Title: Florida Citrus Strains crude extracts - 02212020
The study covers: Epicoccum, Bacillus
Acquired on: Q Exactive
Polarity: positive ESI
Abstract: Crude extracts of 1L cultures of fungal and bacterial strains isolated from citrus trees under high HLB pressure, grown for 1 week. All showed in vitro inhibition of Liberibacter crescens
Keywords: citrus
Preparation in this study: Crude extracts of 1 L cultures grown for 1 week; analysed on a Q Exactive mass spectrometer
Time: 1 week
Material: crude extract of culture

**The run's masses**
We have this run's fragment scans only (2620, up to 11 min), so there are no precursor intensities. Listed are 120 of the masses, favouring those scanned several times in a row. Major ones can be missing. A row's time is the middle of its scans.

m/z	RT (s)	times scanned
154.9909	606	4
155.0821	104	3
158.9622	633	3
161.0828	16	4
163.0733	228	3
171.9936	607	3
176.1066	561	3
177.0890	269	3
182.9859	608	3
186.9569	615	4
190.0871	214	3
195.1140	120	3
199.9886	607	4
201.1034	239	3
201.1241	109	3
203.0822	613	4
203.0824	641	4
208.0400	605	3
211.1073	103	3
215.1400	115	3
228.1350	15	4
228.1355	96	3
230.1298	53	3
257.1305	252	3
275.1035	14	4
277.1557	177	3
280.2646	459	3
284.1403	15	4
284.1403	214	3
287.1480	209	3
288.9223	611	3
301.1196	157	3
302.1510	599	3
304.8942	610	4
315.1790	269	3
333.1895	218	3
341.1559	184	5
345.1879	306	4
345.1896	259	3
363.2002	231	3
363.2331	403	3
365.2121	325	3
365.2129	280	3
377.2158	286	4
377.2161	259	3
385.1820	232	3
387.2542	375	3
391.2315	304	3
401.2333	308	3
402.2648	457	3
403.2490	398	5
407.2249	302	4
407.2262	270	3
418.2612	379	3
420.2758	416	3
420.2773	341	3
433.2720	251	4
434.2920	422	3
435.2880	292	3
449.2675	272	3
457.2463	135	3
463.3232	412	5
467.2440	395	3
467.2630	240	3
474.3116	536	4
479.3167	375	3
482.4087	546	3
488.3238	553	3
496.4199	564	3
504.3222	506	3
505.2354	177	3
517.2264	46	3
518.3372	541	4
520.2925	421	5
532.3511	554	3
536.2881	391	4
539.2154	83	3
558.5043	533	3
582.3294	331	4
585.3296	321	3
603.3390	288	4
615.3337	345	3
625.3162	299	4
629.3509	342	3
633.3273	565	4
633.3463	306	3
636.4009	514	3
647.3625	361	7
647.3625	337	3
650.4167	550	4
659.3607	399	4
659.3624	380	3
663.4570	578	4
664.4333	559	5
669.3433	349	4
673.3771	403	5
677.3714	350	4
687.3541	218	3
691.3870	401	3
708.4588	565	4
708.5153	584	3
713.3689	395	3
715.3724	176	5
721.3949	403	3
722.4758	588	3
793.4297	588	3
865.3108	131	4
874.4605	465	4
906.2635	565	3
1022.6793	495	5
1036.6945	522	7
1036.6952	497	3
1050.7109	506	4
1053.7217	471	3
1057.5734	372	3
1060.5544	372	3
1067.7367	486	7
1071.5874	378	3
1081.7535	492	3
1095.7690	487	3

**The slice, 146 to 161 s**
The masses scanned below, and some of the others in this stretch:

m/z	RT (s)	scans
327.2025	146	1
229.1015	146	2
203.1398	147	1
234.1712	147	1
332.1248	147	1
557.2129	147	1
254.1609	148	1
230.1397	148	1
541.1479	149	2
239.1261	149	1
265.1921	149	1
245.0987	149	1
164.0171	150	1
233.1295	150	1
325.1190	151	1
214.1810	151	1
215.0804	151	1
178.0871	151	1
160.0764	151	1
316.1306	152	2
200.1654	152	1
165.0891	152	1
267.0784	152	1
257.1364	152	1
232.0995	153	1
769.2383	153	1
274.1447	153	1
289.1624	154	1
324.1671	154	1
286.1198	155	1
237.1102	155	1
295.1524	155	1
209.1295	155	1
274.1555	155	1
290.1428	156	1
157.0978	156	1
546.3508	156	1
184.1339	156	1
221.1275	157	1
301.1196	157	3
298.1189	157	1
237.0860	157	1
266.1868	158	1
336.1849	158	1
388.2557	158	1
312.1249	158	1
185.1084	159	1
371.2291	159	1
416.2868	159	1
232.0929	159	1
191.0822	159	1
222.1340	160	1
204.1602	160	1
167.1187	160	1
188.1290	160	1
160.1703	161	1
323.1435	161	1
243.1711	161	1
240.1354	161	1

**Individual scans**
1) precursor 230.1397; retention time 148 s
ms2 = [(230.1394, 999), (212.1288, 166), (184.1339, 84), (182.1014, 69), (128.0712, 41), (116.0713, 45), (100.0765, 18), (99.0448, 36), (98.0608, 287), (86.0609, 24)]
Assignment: Ion C11H20NO4+, likely [M+H]+ of C11H19NO4; structure open. (p = 0.95). Class: Carboxylic acids and derivatives.
Peak assignments:
86.0609 = C4H8NO+ (C7H12O3 lost)
98.0608 = C5H8NO+ (C6H12O3 lost)
99.0448 = C5H7O2+ (C6H13NO2 lost)
100.0765 = C5H10NO+ (C6H10O3 lost)
116.0713 = C5H10NO2+ (C6H10O2 lost)
128.0712 = C6H10NO2+ (C5H10O2 lost)
184.1339 = C10H18NO2+ (CH2O2 lost)
212.1288 = C11H18NO3+ (H2O lost)
230.1394 = C11H20NO4+ (precursor)
Candidates for C11H19NO4 [M+H]+, with the chance of each:
O=C(O)CCCC(NC1CCCC1)C(=O)O: 0.33
CC(C)CC(C(=O)O)N1CCCC1C(=O)O: 0.04
other: 0.63

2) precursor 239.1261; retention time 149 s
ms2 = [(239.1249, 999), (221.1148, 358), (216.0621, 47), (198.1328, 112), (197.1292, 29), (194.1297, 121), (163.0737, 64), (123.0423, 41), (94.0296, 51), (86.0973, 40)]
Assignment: Mass differences fit H2O to 221.1148. Low-mass fragments fit 86.0973 C5H12N+. No confident formula. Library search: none.

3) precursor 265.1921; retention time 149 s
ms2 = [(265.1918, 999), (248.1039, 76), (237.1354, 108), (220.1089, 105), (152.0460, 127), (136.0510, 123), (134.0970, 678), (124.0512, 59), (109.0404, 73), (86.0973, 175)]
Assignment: Tentative composition C15H25N2O2+. (p = 0.88).
Peak assignments:
86.0973 = C5H12N+ (C10H13NO2 lost)
109.0404 = C5H5N2O+ (C10H20O lost)
134.0970 = C9H12N+ (C6H13NO2 lost)
265.1918 = C15H25N2O2+ (precursor)

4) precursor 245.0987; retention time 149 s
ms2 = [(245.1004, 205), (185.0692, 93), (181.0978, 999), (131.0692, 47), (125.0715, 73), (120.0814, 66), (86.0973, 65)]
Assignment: No confident formula. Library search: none.

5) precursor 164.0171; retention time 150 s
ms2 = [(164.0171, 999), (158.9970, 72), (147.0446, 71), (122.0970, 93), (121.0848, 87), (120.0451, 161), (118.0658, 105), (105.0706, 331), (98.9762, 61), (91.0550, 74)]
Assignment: No confident formula. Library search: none.

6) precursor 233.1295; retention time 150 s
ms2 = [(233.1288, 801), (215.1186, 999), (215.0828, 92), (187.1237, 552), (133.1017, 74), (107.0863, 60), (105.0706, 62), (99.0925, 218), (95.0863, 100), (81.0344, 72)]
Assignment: Ion C13H17N2O2+, likely [M+H]+ of C13H16N2O2; structure open. A better scan would help confirm this. (p = 0.78).
Peak assignments:
81.0344 = C5H5O+ (C8H12N2O lost)
95.0863 = C7H11+ (C6H6N2O2 lost)
99.0925 = C5H11N2+ (C8H6O2 lost)
105.0706 = C8H9+ (C5H8N2O2 lost)
107.0863 = C8H11+ (C5H6N2O2 lost)
133.1017 = C10H13+ (C3H4N2O2 lost)
187.1237 = C12H15N2+ (CH2O2 lost)
215.1186 = C13H15N2O+ (H2O lost)
233.1288 = C13H17N2O2+ (precursor)

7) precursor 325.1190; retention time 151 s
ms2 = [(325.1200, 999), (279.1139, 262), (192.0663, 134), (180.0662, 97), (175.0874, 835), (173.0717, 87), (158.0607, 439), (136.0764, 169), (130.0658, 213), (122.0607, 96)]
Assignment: Tentative composition C18H17N2O4+. (p = 0.81).
Peak assignments:
122.0607 = C7H8NO+
130.0658 = C9H8N+ (C9H9NO4 lost)
136.0764 = C8H10NO+ (C10H7NO3 lost)
158.0607 = C10H8NO+ (C8H9NO3 lost)
173.0717 = C10H9N2O+ (C8H8O3 lost)
175.0874 = C10H11N2O+ (C8H6O3 lost)
180.0662 = C9H10NO3+ (C9H7NO lost)
192.0663 = C10H10NO3+ (C8H7NO lost)
279.1139 = C17H15N2O2+ (CH2O2 lost)
325.1200 = C18H17N2O4+ (precursor)
Candidates for C18H16N2O4 [M+H]+, with the chance of each:
O=CNC(=Cc1ccc(O)cc1)C(=Cc1ccc(O)cc1)NC=O: 0.14
2-benzamido-3-(2-oxo-1,3-dihydroindol-3-yl)propanoic acid, O=C(NC(CC1C(=O)Nc2ccccc21)C(=O)O)c1ccccc1: 0.04
other: 0.82

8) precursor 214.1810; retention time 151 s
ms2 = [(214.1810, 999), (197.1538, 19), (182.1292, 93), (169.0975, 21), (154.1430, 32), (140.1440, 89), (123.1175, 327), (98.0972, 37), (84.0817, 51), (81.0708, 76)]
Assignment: Ion C12H24NO2+, likely [M+H]+ of C12H23NO2; structure open. (p = 0.77).
Peak assignments:
81.0708 = C6H9+ (C6H15NO2 lost)
84.0817 = C5H10N+ (C7H14O2 lost)
98.0972 = C6H12N+ (C6H12O2 lost)
123.1175 = C9H15+ (C3H9NO2 lost)
140.1440 = C9H18N+ (C3H6O2 lost)
197.1538 = C12H21O2+ (NH3 lost)
214.1810 = C12H24NO2+ (precursor)

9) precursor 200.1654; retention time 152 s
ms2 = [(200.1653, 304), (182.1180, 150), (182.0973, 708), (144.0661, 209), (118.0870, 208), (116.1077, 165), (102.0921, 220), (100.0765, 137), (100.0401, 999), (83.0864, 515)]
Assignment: Ion C11H22NO2+, likely [M+H]+ of C11H21NO2; structure open. (p = 0.80).
Peak assignments:
83.0864 = C6H11+ (C5H11NO2 lost)
100.0401 = C4H6NO2+ (C7H16 lost)
100.0765 = C5H10NO+ (C6H12O lost)
102.0921 = C5H12NO+ (C6H10O lost)
116.1077 = C6H14NO+ (C5H8O lost)
118.0870 = C5H12NO2+ (C6H10 lost)
200.1653 = C11H22NO2+ (precursor)

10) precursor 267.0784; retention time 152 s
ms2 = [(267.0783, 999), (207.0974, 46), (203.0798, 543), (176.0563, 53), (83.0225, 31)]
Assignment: Ion C10H16N2NaO3S+, likely [M+Na]+ of C10H16N2O3S; structure open. This ion alone may not settle the call. (p = 0.83).
Peak assignments:
203.0798 = C9H12N2NaO2+ (CH4OS lost)
267.0783 = C10H16N2NaO3S+ (precursor)

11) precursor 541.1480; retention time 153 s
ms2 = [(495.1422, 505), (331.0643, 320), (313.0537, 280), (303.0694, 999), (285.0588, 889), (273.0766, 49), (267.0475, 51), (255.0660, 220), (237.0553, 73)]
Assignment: Mass differences fit CH2O2 to 495.1422. Formula candidates: C26H25N2O11+ 0.53; C27H29N2O6S2+ 0.25. If C26H25N2O11+: assigned ions: 495.1422 C25H23N2O9+, 303.0694 C7H15N2O11+, 273.0766 C15H13O5+, 267.0475 C7H11N2O9+, 255.0660 C15H11O4+, 237.0553 C15H9O3+. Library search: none.

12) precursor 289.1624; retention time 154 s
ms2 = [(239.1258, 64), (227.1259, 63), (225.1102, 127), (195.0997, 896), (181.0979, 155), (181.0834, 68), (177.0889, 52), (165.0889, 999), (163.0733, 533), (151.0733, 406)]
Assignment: Ion C10H21N6O4+, likely [M+H]+ of C10H20N6O4; structure open. (p = 0.79). Class: Organooxygen compounds.
Peak assignments:
177.0889 = C7H9N6+
195.0997 = C7H11N6O+
225.1102 = C8H13N6O2+
227.1259 = C8H15N6O2+ (C2H6O2 lost)
239.1258 = C9H15N6O2+
Candidates for C10H20N6O4 [M+H]+, with the chance of each:
COCNc1nc(NCOC)nc(N(CO)COC)n1: 0.33
COCN(CO)c1nc(N)nc(N(COC)COC)n1: 0.23
other: 0.44

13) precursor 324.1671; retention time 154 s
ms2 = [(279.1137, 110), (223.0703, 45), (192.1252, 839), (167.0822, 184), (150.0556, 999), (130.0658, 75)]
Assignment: Mass differences fit C5H8O4 to 192.1252. Low-mass fragments fit 167.0822 C8H11N2O2+, 130.0658 C9H8N+. No confident formula. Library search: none.

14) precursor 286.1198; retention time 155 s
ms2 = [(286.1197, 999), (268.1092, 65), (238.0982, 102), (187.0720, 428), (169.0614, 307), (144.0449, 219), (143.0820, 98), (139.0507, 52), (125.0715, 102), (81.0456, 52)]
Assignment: Mass differences fit H2O to 268.1092. Low-mass fragments fit 139.0507 C6H7N2O2+, 125.0715 C6H9N2O+, 81.0456 C4H5N2+. No confident formula. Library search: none.

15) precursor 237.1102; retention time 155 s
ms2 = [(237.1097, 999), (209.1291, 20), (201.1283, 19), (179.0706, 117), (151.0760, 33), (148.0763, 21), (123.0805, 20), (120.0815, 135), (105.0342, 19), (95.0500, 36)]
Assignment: Low-mass fragments fit 120.0815 C8H10N+, 95.0500 C6H7O+. Often a marker: 120.0815 (phenylalanine immonium); isomers are possible. No confident formula. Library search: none.

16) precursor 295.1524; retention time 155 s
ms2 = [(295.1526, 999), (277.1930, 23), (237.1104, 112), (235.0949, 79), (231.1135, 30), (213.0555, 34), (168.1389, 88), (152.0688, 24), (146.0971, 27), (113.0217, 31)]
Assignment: Low-mass fragments fit 146.0971 C10H12N+. No confident formula. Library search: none.

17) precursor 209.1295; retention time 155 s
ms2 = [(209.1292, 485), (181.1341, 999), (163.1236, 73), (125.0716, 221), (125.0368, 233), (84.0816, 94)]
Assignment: Tentative composition C11H17N2O2+. This ion alone may not settle the call. (p = 0.89).
Peak assignments:
84.0816 = C5H10N+ (C6H7NO2 lost)
125.0716 = C6H9N2O+ (C5H8O lost)
163.1236 = C10H15N2+ (CH2O2 lost)
181.1341 = C10H17N2O+ (CO lost)
209.1292 = C11H17N2O2+ (precursor)

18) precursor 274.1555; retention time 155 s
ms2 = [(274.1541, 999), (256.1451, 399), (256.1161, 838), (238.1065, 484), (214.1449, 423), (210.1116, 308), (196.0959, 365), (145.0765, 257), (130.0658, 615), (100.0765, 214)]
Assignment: Mass differences fit H2O to 256.1451. Low-mass fragments fit 145.0765 C9H9N2+, 130.0658 C9H8N+, 100.0765 C5H10NO+. Often a marker: 130.0658 (indole methylene); isomers are possible. No confident formula. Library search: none.

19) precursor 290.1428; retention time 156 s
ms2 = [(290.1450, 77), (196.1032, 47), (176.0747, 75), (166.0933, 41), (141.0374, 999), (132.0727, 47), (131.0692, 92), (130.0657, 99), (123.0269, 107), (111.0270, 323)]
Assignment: Formula candidates: C13H24NO4S+ 0.83. If right, neutral C13H23NO4S, [M+H]+. If C13H24NO4S+: peaks explained: 176.0747 C7H14NO2S+, 141.0374 C7H9OS+, 130.0657 C9H8N+, 123.0269 C7H7S+, 111.0270 C6H7S+. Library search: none.

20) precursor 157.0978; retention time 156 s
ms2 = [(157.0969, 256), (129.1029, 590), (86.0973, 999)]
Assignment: Ion formula C7H13N2O2+; adduct and structure open. (p = 1.00).
Peak assignments:
86.0973 = C5H12N+ (C2HNO2 lost)
129.1029 = C6H13N2O+ (CO lost)
157.0969 = C7H13N2O2+ (precursor)

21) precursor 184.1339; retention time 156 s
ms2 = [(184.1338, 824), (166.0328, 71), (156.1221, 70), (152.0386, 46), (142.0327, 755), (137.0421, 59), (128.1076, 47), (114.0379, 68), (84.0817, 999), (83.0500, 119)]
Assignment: Ion C10H18NO2+, likely [M+H]+ of C10H17NO2; structure open. (p = 0.84).
Peak assignments:
83.0500 = C5H7O+ (C5H11NO lost)
84.0817 = C5H10N+ (C5H8O2 lost)
128.1076 = C7H14NO+ (C3H4O lost)
184.1338 = C10H18NO2+ (precursor)

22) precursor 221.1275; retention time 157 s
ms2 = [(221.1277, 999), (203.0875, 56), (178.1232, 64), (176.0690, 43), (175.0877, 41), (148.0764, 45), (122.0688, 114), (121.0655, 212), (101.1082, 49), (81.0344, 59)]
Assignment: Mass differences fit C2H7N to 176.0690. Low-mass fragments fit 121.0655 C8H9O+, 101.1082 C5H13N2+, 81.0344 C5H5O+. No confident formula. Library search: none.

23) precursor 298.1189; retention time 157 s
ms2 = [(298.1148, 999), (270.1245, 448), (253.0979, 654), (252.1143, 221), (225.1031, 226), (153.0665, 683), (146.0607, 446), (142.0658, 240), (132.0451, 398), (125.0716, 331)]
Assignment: Mass differences fit CO to 270.1245, CH3NO to 253.0979, CH2O2 to 252.1143. Formula candidates: C16H16N3O3+ 0.88. If right, neutral C16H15N3O3, [M+H]+. If C16H16N3O3+: fragment formulas: 270.1245 C15H16N3O2+, 253.0979 C15H13N2O2+, 252.1143 C15H14N3O+, 225.1031 C14H13N2O+, 153.0665 C7H9N2O2+, 146.0607 C9H8NO+, 142.0658 C10H8N+, 132.0451 C8H6NO+, 125.0716 C6H9N2O+. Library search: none.

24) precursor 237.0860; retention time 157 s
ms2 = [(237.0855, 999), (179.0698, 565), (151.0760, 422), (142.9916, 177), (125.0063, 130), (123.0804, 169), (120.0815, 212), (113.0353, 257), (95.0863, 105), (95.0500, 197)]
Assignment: Low-mass fragments fit 120.0815 C8H10N+, 113.0353 C4H5N2O2+, 95.0863 C7H11+, 95.0500 C6H7O+. Often a marker: 120.0815 (phenylalanine immonium); isomers are possible. No confident formula. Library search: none.

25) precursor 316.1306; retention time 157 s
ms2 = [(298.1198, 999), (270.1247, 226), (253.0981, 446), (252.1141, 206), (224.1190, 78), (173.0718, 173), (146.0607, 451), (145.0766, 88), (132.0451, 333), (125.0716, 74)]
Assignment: Ion C16H18N3O4+, likely [M+H]+ of C16H17N3O4; structure open. (p = 0.98).
Peak assignments:
125.0716 = C6H9N2O+ (C10H9NO3 lost)
132.0451 = C8H6NO+ (C8H12N2O3 lost)
145.0766 = C9H9N2+ (C7H9NO4 lost)
146.0607 = C9H8NO+ (C7H10N2O3 lost)
173.0718 = C10H9N2O+ (C6H9NO3 lost)
224.1190 = C14H14N3+ (C2H4O4 lost)
252.1141 = C15H14N3O+ (CH2O2 + H2O lost)
253.0981 = C15H13N2O2+ (CH5NO2 lost)
270.1247 = C15H16N3O2+ (CH2O2 lost)
298.1198 = C16H16N3O3+ (H2O lost)
Candidates for C16H17N3O4 [M+H]+, with the chance of each:
Asperochramide D, O=C1NC(CC2(O)C(=O)Nc3ccccc32)C(=O)N2CCCC12: 0.34
O=C1C2CC3(O)c4cccc(O)c4NC3N2C(=O)C2CCCN12 (in silico): 0.03
other: 0.63

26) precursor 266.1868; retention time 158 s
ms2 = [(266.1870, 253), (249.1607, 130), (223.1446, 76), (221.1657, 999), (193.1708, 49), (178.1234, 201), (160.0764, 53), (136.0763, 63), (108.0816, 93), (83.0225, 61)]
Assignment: Tentative composition C14H24N3O2+. (p = 0.82).
Peak assignments:
108.0816 = C7H10N+ (C7H14N2O2 lost)
136.0763 = C8H10NO+ (C6H14N2O lost)
178.1234 = C11H16NO+ (C3H8N2O lost)
193.1708 = C12H21N2+ (C2H3NO2 lost)
221.1657 = C13H21N2O+ (CH3NO lost)
223.1446 = C12H19N2O2+ (C2H5N lost)
249.1607 = C14H21N2O2+ (NH3 lost)
266.1870 = C14H24N3O2+ (precursor)

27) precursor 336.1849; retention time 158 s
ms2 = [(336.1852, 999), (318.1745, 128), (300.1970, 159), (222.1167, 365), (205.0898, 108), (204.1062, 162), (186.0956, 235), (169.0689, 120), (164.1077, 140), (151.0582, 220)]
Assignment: Tentative composition C15H30NO5S+. (p = 0.65).
Peak assignments:
151.0582 = C9H11S+
164.1077 = C10H14NO+
169.0689 = C9H13OS+
186.0956 = C9H16NOS+ (C6H14O4 lost)
204.1062 = C9H18NO2S+ (C6H12O3 lost)
205.0898 = C9H17O3S+ (C6H13NO2 lost)
222.1167 = C9H20NO3S+ (C6H10O2 lost)
318.1745 = C15H28NO4S+ (H2O lost)
336.1852 = C15H30NO5S+ (precursor)

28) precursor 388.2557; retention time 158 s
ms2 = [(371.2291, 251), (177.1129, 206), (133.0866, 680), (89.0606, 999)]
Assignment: Best structure, with high confidence: Octaethylene glycol, OCCOCCOCCOCCOCCOCCOCCOCCO (C16H34O9, [M+NH4]+). (p = 0.91).
Peak assignments:
89.0606 = C4H9O2+ from *CCOCCO
133.0866 = C6H13O3+ from *CCOCCOCCO
177.1129 = C8H17O4+ from *CCOCCOCCOCCO
371.2291 = C16H35O9+ (NH3 lost)
Candidates for C16H34O9 [M+NH4]+, with the chance of each:
Octaethylene glycol, OCCOCCOCCOCCOCCOCCOCCOCCO: 0.91
other: 0.09

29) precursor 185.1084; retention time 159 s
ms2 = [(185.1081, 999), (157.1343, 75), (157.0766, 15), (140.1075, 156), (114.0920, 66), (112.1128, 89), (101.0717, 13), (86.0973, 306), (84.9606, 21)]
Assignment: Tentative composition C12H13N2+.

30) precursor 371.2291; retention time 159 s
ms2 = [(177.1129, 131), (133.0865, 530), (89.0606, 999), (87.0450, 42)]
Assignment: Comes out with scan 28, and the two masses fit one molecule, C16H34O9, as [M+NH4]+ there and [M+H]+ here. So this ion is probably C16H35O9+.
Peak assignments:
87.0450 = C4H7O2+
89.0606 = C4H9O2+
133.0865 = C6H13O3+
177.1129 = C8H17O4+ (C8H18O5 lost)

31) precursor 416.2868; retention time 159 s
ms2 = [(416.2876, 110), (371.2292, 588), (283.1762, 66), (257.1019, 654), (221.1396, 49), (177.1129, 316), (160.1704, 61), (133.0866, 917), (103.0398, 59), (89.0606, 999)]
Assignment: Ion C18H42NO9+, likely [M+NH4]+ of C18H38O9; structure open. (p = 0.82). Class: Organooxygen compounds.
Peak assignments:
89.0606 = C4H9O2+
103.0398 = C4H7O3+
133.0866 = C6H13O3+
160.1704 = C9H22NO+
177.1129 = C8H17O4+
221.1396 = C10H21O5+
283.1762 = C12H27O7+ (C6H15NO2 lost)
371.2292 = C16H35O9+ (C2H7N lost)
416.2876 = C18H42NO9+ (precursor)
Candidates for C18H38O9 [M+NH4]+, with the chance of each:
3,6,9,12,15,18,21,24-octaoxahexacosan-1-ol, CCOCCOCCOCCOCCOCCOCCOCCOCCO: 0.41
other: 0.59

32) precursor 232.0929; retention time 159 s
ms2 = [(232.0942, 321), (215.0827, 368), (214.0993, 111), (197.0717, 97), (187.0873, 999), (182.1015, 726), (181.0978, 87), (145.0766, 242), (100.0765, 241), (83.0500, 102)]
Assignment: Low-mass fragments fit 100.0765 C5H10NO+. No confident formula. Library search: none.

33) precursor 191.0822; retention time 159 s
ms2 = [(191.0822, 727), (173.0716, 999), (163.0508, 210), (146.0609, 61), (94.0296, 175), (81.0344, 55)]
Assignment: Ion formula C10H11N2O2+; adduct and structure open. (p = 1.00).
Peak assignments:
81.0344 = C5H5O+ (C5H6N2O lost)
94.0296 = C5H4NO+ (C5H7NO lost)
146.0609 = C9H8NO+ (CH3NO lost)
163.0508 = C8H7N2O2+ (C2H4 lost)
173.0716 = C10H9N2O+ (H2O lost)
191.0822 = C10H11N2O2+ (precursor)

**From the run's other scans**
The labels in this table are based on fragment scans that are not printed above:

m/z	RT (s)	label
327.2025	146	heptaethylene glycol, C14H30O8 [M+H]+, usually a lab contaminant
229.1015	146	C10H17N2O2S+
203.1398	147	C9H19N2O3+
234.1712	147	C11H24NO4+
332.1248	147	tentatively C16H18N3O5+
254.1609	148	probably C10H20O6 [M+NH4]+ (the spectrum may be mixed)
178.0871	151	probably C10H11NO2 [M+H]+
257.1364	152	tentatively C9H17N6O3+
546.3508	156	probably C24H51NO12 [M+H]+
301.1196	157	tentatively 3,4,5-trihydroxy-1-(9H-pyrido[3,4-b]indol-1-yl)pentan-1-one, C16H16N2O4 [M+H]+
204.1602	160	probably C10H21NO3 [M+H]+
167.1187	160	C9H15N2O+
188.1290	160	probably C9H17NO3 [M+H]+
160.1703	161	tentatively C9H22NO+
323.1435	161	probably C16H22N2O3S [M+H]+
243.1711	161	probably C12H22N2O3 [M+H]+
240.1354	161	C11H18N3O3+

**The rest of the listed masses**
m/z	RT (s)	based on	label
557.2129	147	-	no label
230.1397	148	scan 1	probably C11H19NO4 [M+H]+
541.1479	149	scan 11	no label
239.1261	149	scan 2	no label
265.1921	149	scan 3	tentatively C15H25N2O2+
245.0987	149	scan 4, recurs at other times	no label (perhaps background, or a peak's tail)
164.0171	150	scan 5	no label
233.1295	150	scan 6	probably C13H16N2O2 [M+H]+
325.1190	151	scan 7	tentatively C18H17N2O4+
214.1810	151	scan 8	probably C12H23NO2 [M+H]+
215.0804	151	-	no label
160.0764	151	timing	probably [M+H-H2O]+ of the molecule that gives 178.0871 (C10H11NO2)
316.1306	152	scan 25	probably C16H17N3O4 [M+H]+
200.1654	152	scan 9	probably C11H21NO2 [M+H]+
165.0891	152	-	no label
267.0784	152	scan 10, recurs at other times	probably C10H16N2O3S [M+Na]+ (perhaps background, or a peak's tail)
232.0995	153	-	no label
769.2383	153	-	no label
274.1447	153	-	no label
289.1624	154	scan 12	probably C10H20N6O4 [M+H]+
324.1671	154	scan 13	no label
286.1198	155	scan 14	no label
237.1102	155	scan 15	no label
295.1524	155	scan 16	no label
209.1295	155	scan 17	tentatively C11H17N2O2+
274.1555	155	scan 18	no label
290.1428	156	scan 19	no label
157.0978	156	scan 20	C7H13N2O2+
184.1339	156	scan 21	probably C10H17NO2 [M+H]+
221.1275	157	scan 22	no label
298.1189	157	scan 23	no label
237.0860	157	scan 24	no label
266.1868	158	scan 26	tentatively C14H24N3O2+
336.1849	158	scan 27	tentatively C15H30NO5S+
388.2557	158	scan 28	Octaethylene glycol, C16H34O9 [M+NH4]+, usually a lab contaminant
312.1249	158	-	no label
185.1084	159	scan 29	tentatively C12H13N2+
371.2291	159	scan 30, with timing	probably [M+H]+ of the molecule that gives 388.2557 (Octaethylene glycol), usually a lab contaminant
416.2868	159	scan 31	probably C18H38O9 [M+NH4]+
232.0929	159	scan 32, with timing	probably [M+2Na-H]+ of the molecule that gives 188.1290 (C9H17NO3)
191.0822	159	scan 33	C10H11N2O2+
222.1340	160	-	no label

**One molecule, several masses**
- At 151 s, 2 masses probably come from one molecule, C10H11NO2: 178.0871 [M+H]+ and 160.0764 [M+H-H2O]+.
- At 158 s, 2 masses probably come from one molecule, Octaethylene glycol (C16H34O9), usually a lab contaminant: 388.2557 [M+NH4]+ and 371.2291 [M+H]+.
- At 160 s, 2 masses probably come from one molecule, C9H17NO3: 188.1290 [M+H]+ and 232.0929 [M+2Na-H]+.